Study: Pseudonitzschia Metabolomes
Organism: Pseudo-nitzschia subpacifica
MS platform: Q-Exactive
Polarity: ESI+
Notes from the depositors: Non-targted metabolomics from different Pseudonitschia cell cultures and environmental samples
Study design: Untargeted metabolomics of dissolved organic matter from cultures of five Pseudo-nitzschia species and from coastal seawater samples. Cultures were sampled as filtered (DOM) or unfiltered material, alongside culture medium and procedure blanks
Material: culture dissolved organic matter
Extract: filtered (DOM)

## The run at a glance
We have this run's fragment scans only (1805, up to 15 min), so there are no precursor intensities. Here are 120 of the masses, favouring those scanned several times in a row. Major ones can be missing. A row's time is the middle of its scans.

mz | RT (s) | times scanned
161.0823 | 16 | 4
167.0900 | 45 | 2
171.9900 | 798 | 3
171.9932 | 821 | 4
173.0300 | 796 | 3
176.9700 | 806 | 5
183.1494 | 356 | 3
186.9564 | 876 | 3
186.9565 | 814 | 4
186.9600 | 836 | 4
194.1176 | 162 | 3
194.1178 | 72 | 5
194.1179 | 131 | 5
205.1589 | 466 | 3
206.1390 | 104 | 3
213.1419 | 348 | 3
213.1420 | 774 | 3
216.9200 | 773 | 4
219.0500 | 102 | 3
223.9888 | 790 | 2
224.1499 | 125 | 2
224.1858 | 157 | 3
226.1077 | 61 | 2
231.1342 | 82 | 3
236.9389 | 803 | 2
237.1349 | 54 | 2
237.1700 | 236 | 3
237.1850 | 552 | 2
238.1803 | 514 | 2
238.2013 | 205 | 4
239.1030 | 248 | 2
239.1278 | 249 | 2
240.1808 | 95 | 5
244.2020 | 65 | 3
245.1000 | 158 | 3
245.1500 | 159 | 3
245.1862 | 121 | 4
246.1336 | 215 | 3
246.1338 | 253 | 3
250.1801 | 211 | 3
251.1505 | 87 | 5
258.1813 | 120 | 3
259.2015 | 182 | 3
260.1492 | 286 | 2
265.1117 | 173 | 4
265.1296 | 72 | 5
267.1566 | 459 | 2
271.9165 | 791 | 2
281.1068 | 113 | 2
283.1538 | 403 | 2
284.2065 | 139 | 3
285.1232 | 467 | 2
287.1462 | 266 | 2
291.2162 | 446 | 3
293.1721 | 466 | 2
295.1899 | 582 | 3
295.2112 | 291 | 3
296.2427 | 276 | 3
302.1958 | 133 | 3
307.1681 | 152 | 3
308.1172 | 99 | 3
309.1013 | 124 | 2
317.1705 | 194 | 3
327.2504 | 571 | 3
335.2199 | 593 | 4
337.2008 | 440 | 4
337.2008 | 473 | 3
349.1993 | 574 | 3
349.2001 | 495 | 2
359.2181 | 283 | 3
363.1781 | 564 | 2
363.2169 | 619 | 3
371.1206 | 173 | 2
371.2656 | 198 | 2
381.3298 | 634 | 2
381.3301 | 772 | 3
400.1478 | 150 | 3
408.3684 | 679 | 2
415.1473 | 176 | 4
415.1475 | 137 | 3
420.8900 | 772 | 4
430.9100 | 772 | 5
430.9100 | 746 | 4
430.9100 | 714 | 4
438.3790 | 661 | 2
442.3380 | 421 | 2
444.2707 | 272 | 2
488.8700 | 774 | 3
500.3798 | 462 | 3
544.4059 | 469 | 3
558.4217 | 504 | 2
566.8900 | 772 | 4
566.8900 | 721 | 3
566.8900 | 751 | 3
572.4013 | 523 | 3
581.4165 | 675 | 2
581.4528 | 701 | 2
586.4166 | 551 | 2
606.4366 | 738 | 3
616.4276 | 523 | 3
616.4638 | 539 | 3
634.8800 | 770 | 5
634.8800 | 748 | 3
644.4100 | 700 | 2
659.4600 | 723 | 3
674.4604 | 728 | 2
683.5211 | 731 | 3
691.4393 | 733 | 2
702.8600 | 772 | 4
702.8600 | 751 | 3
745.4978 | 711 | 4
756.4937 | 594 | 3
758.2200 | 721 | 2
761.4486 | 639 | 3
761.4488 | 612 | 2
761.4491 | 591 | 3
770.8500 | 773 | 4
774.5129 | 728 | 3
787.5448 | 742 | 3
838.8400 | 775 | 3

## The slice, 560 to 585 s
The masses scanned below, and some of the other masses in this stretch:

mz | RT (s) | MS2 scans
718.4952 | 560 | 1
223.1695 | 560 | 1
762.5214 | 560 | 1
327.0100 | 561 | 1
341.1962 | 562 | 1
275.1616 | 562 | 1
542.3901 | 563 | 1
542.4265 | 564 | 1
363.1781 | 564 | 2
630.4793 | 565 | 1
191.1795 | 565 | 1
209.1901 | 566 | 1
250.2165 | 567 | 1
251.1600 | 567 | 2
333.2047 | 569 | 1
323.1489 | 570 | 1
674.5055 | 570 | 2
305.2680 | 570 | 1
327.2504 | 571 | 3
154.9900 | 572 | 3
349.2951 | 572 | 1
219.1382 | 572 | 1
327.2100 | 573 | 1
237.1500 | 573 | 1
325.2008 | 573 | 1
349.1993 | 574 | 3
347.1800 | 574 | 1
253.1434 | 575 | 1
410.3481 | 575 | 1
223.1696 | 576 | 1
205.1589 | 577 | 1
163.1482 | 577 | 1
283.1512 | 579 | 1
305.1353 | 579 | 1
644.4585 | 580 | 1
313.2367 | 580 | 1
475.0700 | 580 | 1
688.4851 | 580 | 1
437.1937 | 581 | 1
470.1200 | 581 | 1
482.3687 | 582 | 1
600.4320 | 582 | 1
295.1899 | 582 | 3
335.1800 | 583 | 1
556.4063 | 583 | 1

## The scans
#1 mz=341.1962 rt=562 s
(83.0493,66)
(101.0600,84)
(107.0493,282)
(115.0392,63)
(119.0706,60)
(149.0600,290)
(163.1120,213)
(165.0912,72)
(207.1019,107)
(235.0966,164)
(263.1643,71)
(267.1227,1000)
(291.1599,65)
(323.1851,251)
Assigned ions: 323.1851 C18H27O5+, 267.1227 C14H19O5+, 207.1019 C12H15O3+, 163.1120 C11H15O+, 149.0600 C9H9O2+, 107.0493 C7H7O+. Composition C18H29O6+; not identified further.

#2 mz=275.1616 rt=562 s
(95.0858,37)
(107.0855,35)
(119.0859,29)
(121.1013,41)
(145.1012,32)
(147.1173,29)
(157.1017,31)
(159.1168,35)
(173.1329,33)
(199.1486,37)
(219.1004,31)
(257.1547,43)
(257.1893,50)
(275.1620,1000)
Peaks explained: 199.1486 C15H19+, 121.1013 C9H13+, 95.0858 C7H11+. Tentative composition C15H24NaO3+.

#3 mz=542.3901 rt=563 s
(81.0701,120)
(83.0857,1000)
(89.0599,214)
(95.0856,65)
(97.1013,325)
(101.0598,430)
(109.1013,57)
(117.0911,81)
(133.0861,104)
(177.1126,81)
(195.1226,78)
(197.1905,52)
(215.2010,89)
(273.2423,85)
Fragment formulas: 101.0598 C5H9O2+, 97.1013 C7H13+, 89.0599 C4H9O2+, 83.0857 C6H11+. Tentative composition C26H56NO10+.

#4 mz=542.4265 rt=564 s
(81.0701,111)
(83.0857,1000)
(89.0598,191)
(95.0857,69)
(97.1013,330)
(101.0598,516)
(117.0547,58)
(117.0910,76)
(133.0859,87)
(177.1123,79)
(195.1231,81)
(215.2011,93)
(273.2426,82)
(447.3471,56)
Ion C27H60NO9+, likely [M+NH4]+ of C27H56O9; structure open. This scan alone may not settle the call.
Ranked candidates for C27H56O9 [M+NH4]+:
- 0.10 CCCCCCCCCCCOCCOCCOCCOCCOCCOCCOCCOCCO
- 0.90 not listed

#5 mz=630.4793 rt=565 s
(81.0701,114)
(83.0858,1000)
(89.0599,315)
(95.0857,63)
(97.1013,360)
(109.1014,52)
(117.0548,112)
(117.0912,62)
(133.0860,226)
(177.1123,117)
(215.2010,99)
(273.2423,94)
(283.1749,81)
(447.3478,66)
Fragments: 133.0860 C6H13O3+, 97.1013 C7H13+, 89.0599 C4H9O2+, 83.0858 C6H11+. Ion C31H68NO11+, likely [M+NH4]+ of C31H64O11; structure open. Class: Organooxygen compounds.

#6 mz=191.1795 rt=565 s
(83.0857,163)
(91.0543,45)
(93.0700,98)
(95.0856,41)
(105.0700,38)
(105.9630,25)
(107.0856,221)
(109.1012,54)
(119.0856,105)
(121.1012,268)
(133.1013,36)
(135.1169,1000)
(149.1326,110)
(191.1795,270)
Fragments: 149.1326 C11H17+, 135.1169 C10H15+, 121.1012 C9H13+, 119.0856 C9H11+, 107.0856 C8H11+, 83.0857 C6H11+. Composition C14H23+; not identified further.

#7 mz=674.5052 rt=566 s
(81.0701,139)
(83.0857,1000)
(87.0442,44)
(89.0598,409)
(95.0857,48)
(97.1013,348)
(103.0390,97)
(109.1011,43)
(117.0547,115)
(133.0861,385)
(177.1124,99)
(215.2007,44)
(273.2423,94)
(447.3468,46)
Fragment formulas: 133.0861 C6H13O3+, 97.1013 C7H13+, 89.0598 C4H9O2+, 83.0857 C6H11+. Tentative composition C33H72NO12+.
Ranked candidates for C33H68O12 [M+NH4]+:
- 0.14 CCCCCCCCCCCOCCOCCOCCOCCOCCOCCOCCOCCOCCOCCOCCO
- 0.86 not listed

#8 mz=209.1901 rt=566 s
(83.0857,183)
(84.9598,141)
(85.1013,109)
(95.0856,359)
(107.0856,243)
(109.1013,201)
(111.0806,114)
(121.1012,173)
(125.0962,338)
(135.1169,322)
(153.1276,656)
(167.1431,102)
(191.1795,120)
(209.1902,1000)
Fragment formulas: 153.1276 C10H17O+, 135.1169 C10H15+, 125.0962 C8H13O+, 95.0856 C7H11+. Composition C14H25O+; not identified further.

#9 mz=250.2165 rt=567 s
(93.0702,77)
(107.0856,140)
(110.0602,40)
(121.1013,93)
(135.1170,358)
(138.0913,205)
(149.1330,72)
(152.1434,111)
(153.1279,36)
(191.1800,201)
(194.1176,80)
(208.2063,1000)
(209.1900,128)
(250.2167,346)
Fragment formulas: 209.1900 C14H25O+, 208.2063 C14H26N+, 191.1800 C14H23+, 138.0913 C8H12NO+, 135.1170 C10H15+, 107.0856 C8H11+. Composition C16H28NO+; not identified further.

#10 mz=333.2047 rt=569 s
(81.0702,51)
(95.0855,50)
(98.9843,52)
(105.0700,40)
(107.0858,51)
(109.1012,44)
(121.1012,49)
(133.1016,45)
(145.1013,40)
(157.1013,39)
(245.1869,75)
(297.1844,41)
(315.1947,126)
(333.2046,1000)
Neutral losses: H2O to 315.1947, 2 H2O to 297.1844. Ion C18H30NaO4+, likely [M+Na]+ of C18H30O4; structure open. This scan alone may not settle the call.

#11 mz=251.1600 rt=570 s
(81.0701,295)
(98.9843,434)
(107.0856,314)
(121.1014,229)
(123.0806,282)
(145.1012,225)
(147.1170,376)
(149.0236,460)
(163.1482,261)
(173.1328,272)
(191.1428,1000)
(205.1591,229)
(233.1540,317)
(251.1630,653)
Fragments with one fitting formula: 173.1328 C13H17+, 81.0701 C6H9+.

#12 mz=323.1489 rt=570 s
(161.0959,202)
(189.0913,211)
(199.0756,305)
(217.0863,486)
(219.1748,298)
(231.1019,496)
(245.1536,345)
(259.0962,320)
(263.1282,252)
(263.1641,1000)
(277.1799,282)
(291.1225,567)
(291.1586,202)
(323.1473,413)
Composition C17H23O6+; not identified further.

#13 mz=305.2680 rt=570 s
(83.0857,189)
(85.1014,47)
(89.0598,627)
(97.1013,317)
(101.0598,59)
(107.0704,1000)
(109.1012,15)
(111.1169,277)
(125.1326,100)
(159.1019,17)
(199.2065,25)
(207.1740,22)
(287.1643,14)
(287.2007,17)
Fragments with one fitting formula: 107.0704 C4H11O3+, 101.0598 C5H9O2+, 97.1013 C7H13+, 89.0598 C4H9O2+, 83.0857 C6H11+. Formula candidates: C17H37O4+, score 0.29.

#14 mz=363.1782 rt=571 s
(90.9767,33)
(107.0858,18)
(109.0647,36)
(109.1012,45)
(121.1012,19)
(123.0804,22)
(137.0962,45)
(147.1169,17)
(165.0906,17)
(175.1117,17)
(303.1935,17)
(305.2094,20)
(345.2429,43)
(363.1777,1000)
Tentative composition C18H28NaO6+.

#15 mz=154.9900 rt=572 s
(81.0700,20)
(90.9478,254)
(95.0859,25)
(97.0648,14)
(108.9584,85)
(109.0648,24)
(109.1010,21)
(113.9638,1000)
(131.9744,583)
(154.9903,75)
Reads as iron adduct ion (FeC4H7N2O+).

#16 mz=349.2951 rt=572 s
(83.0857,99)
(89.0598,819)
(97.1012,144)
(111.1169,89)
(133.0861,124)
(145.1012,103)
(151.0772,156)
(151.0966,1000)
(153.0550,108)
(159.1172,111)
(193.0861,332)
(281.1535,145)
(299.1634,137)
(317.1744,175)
Assigned product ions: 159.1172 C12H15+, 151.0966 C6H15O4+, 97.1012 C7H13+. Ion C19H41O5+, likely [M+H]+ of C19H40O5; structure open. Class: Organooxygen compounds.
Ranked candidates for C19H40O5 [M+H]+:
- 0.30 2-[2-[2-(2-undecoxyethoxy)ethoxy]ethoxy]ethanol, CCCCCCCCCCCOCCOCCOCCOCCO
- 0.07 2-[2-[2-(2-undecan-5-yloxyethoxy)ethoxy]ethoxy]ethanol, CCCCCCC(CCCC)OCCOCCOCCOCCO
- 0.05 2-[2-[2-[2-(2-methyldecoxy)ethoxy]ethoxy]ethoxy]ethanol, CCCCCCCCC(C)COCCOCCOCCOCCO
- 0.04 2-[2-[2-(2-undecan-2-yloxyethoxy)ethoxy]ethoxy]ethanol, CCCCCCCCCC(C)OCCOCCOCCOCCO
- 0.03 2-[2-[2-[2-(5-methyldecoxy)ethoxy]ethoxy]ethoxy]ethanol, CCCCCC(C)CCCCOCCOCCOCCOCCO
- 0.51 not listed

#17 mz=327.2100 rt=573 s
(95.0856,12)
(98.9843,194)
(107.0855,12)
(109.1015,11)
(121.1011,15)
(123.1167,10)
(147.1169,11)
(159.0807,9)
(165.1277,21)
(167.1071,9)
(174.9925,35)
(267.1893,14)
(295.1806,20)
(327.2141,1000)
Fragments with one fitting formula: 165.1277 C11H17O+, 121.1011 C9H13+, 109.1015 C8H13+, 107.0855 C8H11+, 95.0856 C7H11+.

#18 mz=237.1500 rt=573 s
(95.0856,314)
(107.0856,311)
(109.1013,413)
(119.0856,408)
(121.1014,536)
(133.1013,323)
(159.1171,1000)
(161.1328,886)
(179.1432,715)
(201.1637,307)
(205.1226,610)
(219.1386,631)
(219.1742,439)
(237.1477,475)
Neutral losses: H2O to 219.1386. Assigned ions: 219.1386 C14H19O2+, 205.1226 C13H17O2+, 179.1432 C12H19O+, 161.1328 C12H17+, 159.1171 C12H15+, 121.1014 C9H13+. Ion C14H21O3+, likely [M+H]+ of C14H20O3; structure open.

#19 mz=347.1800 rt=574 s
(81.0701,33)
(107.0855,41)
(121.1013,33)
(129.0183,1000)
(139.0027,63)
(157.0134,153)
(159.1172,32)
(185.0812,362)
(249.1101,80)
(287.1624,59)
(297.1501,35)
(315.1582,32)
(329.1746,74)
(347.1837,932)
Fragments with one fitting formula: 157.0134 C6H5O5+, 129.0183 C5H5O4+.

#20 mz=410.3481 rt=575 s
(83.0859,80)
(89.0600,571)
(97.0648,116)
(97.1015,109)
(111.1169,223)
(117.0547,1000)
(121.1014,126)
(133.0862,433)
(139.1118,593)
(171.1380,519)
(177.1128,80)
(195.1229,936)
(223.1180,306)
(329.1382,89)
Peaks explained: 195.1229 C8H19O5+, 139.1118 C9H15O+, 117.0547 C5H9O3+. Ion C21H48NO6+, likely [M+NH4]+ of C21H44O6; structure open.

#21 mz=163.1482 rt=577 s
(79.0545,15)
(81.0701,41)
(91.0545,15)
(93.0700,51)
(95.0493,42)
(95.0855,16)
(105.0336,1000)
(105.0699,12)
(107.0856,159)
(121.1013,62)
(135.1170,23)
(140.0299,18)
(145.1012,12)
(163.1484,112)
Neutral losses: C4H8 to 107.0856. Assigned product ions: 121.1013 C9H13+, 107.0856 C8H11+, 93.0700 C7H9+. Composition C12H19+; not identified further. Some main peaks are unassigned, so the spectrum may be mixed.

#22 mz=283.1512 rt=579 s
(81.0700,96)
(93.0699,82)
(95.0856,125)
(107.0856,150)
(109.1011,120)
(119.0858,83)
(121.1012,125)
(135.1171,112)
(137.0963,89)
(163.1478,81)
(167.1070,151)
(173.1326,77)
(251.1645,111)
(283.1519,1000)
Fragments with one fitting formula: 121.1012 C9H13+, 109.1011 C8H13+, 107.0856 C8H11+, 95.0856 C7H11+, 81.0700 C6H9+.

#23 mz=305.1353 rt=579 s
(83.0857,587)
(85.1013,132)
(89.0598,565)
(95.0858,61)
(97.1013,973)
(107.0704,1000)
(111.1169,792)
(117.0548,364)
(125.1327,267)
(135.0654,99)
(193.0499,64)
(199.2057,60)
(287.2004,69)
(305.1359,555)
Fragments with one fitting formula: 111.1169 C8H15+, 107.0704 C4H11O3+, 97.1013 C7H13+, 89.0598 C4H9O2+, 83.0857 C6H11+. Formula candidates: C12H21N2O7+, score 0.18.

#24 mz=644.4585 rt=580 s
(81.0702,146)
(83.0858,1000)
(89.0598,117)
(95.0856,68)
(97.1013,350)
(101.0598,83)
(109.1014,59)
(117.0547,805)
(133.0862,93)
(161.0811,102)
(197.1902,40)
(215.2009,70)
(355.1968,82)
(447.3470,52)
Tentative composition C31H66NO12+. This spectrum alone may not be enough to confirm it.

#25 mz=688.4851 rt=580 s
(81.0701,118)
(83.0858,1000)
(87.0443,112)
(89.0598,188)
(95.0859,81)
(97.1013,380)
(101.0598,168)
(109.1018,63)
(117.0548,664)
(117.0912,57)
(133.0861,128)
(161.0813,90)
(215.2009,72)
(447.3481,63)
Fragments with one fitting formula: 117.0548 C5H9O3+, 101.0598 C5H9O2+, 97.1013 C7H13+, 89.0598 C4H9O2+, 83.0858 C6H11+. Formula candidates: C33H70NO13+, score 0.36.

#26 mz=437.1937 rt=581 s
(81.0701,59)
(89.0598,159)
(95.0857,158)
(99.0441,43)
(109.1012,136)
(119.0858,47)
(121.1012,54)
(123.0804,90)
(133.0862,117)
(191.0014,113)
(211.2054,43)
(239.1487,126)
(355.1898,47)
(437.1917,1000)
Assigned ions: 239.1487 C10H23O6+, 123.0804 C8H11O+, 109.1012 C8H13+, 95.0857 C7H11+. Tentative composition C24H30NaO6+.

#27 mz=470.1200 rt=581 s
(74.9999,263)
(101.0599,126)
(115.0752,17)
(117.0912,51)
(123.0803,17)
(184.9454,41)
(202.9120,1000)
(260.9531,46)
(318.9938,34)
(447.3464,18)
Fragments with one fitting formula: 117.0912 C6H13O2+, 101.0599 C5H9O2+.

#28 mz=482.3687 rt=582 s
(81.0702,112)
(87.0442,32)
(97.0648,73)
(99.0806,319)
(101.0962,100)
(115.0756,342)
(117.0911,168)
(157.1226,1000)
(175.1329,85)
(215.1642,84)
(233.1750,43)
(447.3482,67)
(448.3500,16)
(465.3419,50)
Assigned product ions: 157.1226 C9H17O2+, 117.0911 C6H13O2+, 115.0756 C6H11O2+, 99.0806 C6H11O+. Ion C24H52NO8+, likely [M+NH4]+ of C24H48O8; structure open.
Ranked candidates for C24H48O8 [M+NH4]+:
- 0.16 C=CCOCC(C)OCC(C)OCC(C)OCC(C)OCC(C)OCC(C)OCC(C)O (in silico)
- 0.05 1,5,9,13,17,21,25,29-octaoxacyclodotriacontane, C1COCCCOCCCOCCCOCCCOCCCOCCCOCCCOC1
- 0.05 CCC(C)(C)C(=O)OCCCOCCCOCCCOCCCOCCCOCCCO
- 0.74 not listed

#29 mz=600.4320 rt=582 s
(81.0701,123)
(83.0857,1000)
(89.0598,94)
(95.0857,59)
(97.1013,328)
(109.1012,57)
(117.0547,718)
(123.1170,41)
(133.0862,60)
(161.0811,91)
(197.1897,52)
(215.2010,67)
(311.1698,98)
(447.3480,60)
Fragments with one fitting formula: 117.0547 C5H9O3+, 97.1013 C7H13+, 89.0598 C4H9O2+, 83.0857 C6H11+, 81.0701 C6H9+. Formula candidates: C29H62NO11+, score 0.43.

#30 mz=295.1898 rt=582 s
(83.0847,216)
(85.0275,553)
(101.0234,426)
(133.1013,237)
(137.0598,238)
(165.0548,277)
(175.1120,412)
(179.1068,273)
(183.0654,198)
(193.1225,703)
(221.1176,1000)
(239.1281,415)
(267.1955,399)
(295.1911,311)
Neutral losses: CO to 267.1955, C4H8 to 239.1281. Fragments: 221.1176 C13H17O3+, 193.1225 C12H17O2+. Ion C17H27O4+, likely [M+H]+ of C17H26O4; structure open.

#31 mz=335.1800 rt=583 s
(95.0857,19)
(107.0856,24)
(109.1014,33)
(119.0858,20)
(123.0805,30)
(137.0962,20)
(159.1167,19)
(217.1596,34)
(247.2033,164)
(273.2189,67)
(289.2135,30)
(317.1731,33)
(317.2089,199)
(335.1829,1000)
Fragments with one fitting formula: 137.0962 C9H13O+, 123.0805 C8H11O+, 119.0858 C9H11+, 109.1014 C8H13+, 107.0856 C8H11+.

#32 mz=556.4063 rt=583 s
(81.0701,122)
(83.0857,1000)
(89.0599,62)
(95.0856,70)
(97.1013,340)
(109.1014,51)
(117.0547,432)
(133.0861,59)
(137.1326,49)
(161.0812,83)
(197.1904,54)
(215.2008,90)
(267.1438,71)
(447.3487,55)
Formula candidates: C27H58NO10+, score 0.54. If right, neutral C27H54O10, [M+NH4]+. Under C27H58NO10+: assigned product ions: 215.2008 C13H27O2+, 161.0812 C7H13O4+, 117.0547 C5H9O3+, 97.1013 C7H13+, 83.0857 C6H11+, 81.0701 C6H9+.

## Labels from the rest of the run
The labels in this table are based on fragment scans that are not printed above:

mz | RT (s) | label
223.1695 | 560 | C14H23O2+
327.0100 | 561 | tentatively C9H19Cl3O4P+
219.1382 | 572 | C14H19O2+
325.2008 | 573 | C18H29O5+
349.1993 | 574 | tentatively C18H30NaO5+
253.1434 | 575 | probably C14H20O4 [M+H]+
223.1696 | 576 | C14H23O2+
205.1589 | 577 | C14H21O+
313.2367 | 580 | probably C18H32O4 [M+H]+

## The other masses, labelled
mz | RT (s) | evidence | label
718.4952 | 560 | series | probably an ethoxylated polymer, in a series with steps of C2H4O
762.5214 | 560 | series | probably an ethoxylated polymer, in a series with steps of C2H4O
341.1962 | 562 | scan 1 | C18H29O6+
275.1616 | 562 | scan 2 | tentatively C15H24NaO3+
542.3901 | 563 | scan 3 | tentatively C26H56NO10+, in a PEG-type series, so probably a contaminant
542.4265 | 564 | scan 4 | probably C27H56O9 [M+NH4]+
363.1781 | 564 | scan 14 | tentatively C18H28NaO6+
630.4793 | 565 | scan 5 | probably C31H64O11 [M+NH4]+
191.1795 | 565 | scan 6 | C14H23+
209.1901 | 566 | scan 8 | C14H25O+
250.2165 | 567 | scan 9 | C16H28NO+
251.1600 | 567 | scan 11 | no label
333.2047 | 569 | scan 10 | probably C18H30O4 [M+Na]+
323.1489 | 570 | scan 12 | C17H23O6+
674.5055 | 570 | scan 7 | tentatively C33H72NO12+
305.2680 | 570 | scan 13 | no label
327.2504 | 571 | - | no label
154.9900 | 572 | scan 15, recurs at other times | probably an iron adduct ion (perhaps background, or a peak's tail)
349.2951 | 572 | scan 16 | probably C19H40O5 [M+H]+
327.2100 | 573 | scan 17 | no label
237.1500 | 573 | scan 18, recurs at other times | probably C14H20O3 [M+H]+ (perhaps background, or a peak's tail)
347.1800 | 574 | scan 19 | no label
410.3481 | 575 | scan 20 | probably C21H44O6 [M+NH4]+
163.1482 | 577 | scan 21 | probably C12H19+ (the spectrum may be mixed)
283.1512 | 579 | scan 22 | no label
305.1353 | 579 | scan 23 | no label
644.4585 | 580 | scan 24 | tentatively C31H66NO12+
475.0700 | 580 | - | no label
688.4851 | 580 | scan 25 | no label
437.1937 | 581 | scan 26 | tentatively C24H30NaO6+
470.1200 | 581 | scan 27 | no label
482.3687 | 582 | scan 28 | probably C24H48O8 [M+NH4]+
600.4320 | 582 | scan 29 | no label
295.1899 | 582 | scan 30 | probably C17H26O4 [M+H]+
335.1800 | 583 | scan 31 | no label
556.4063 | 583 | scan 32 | no label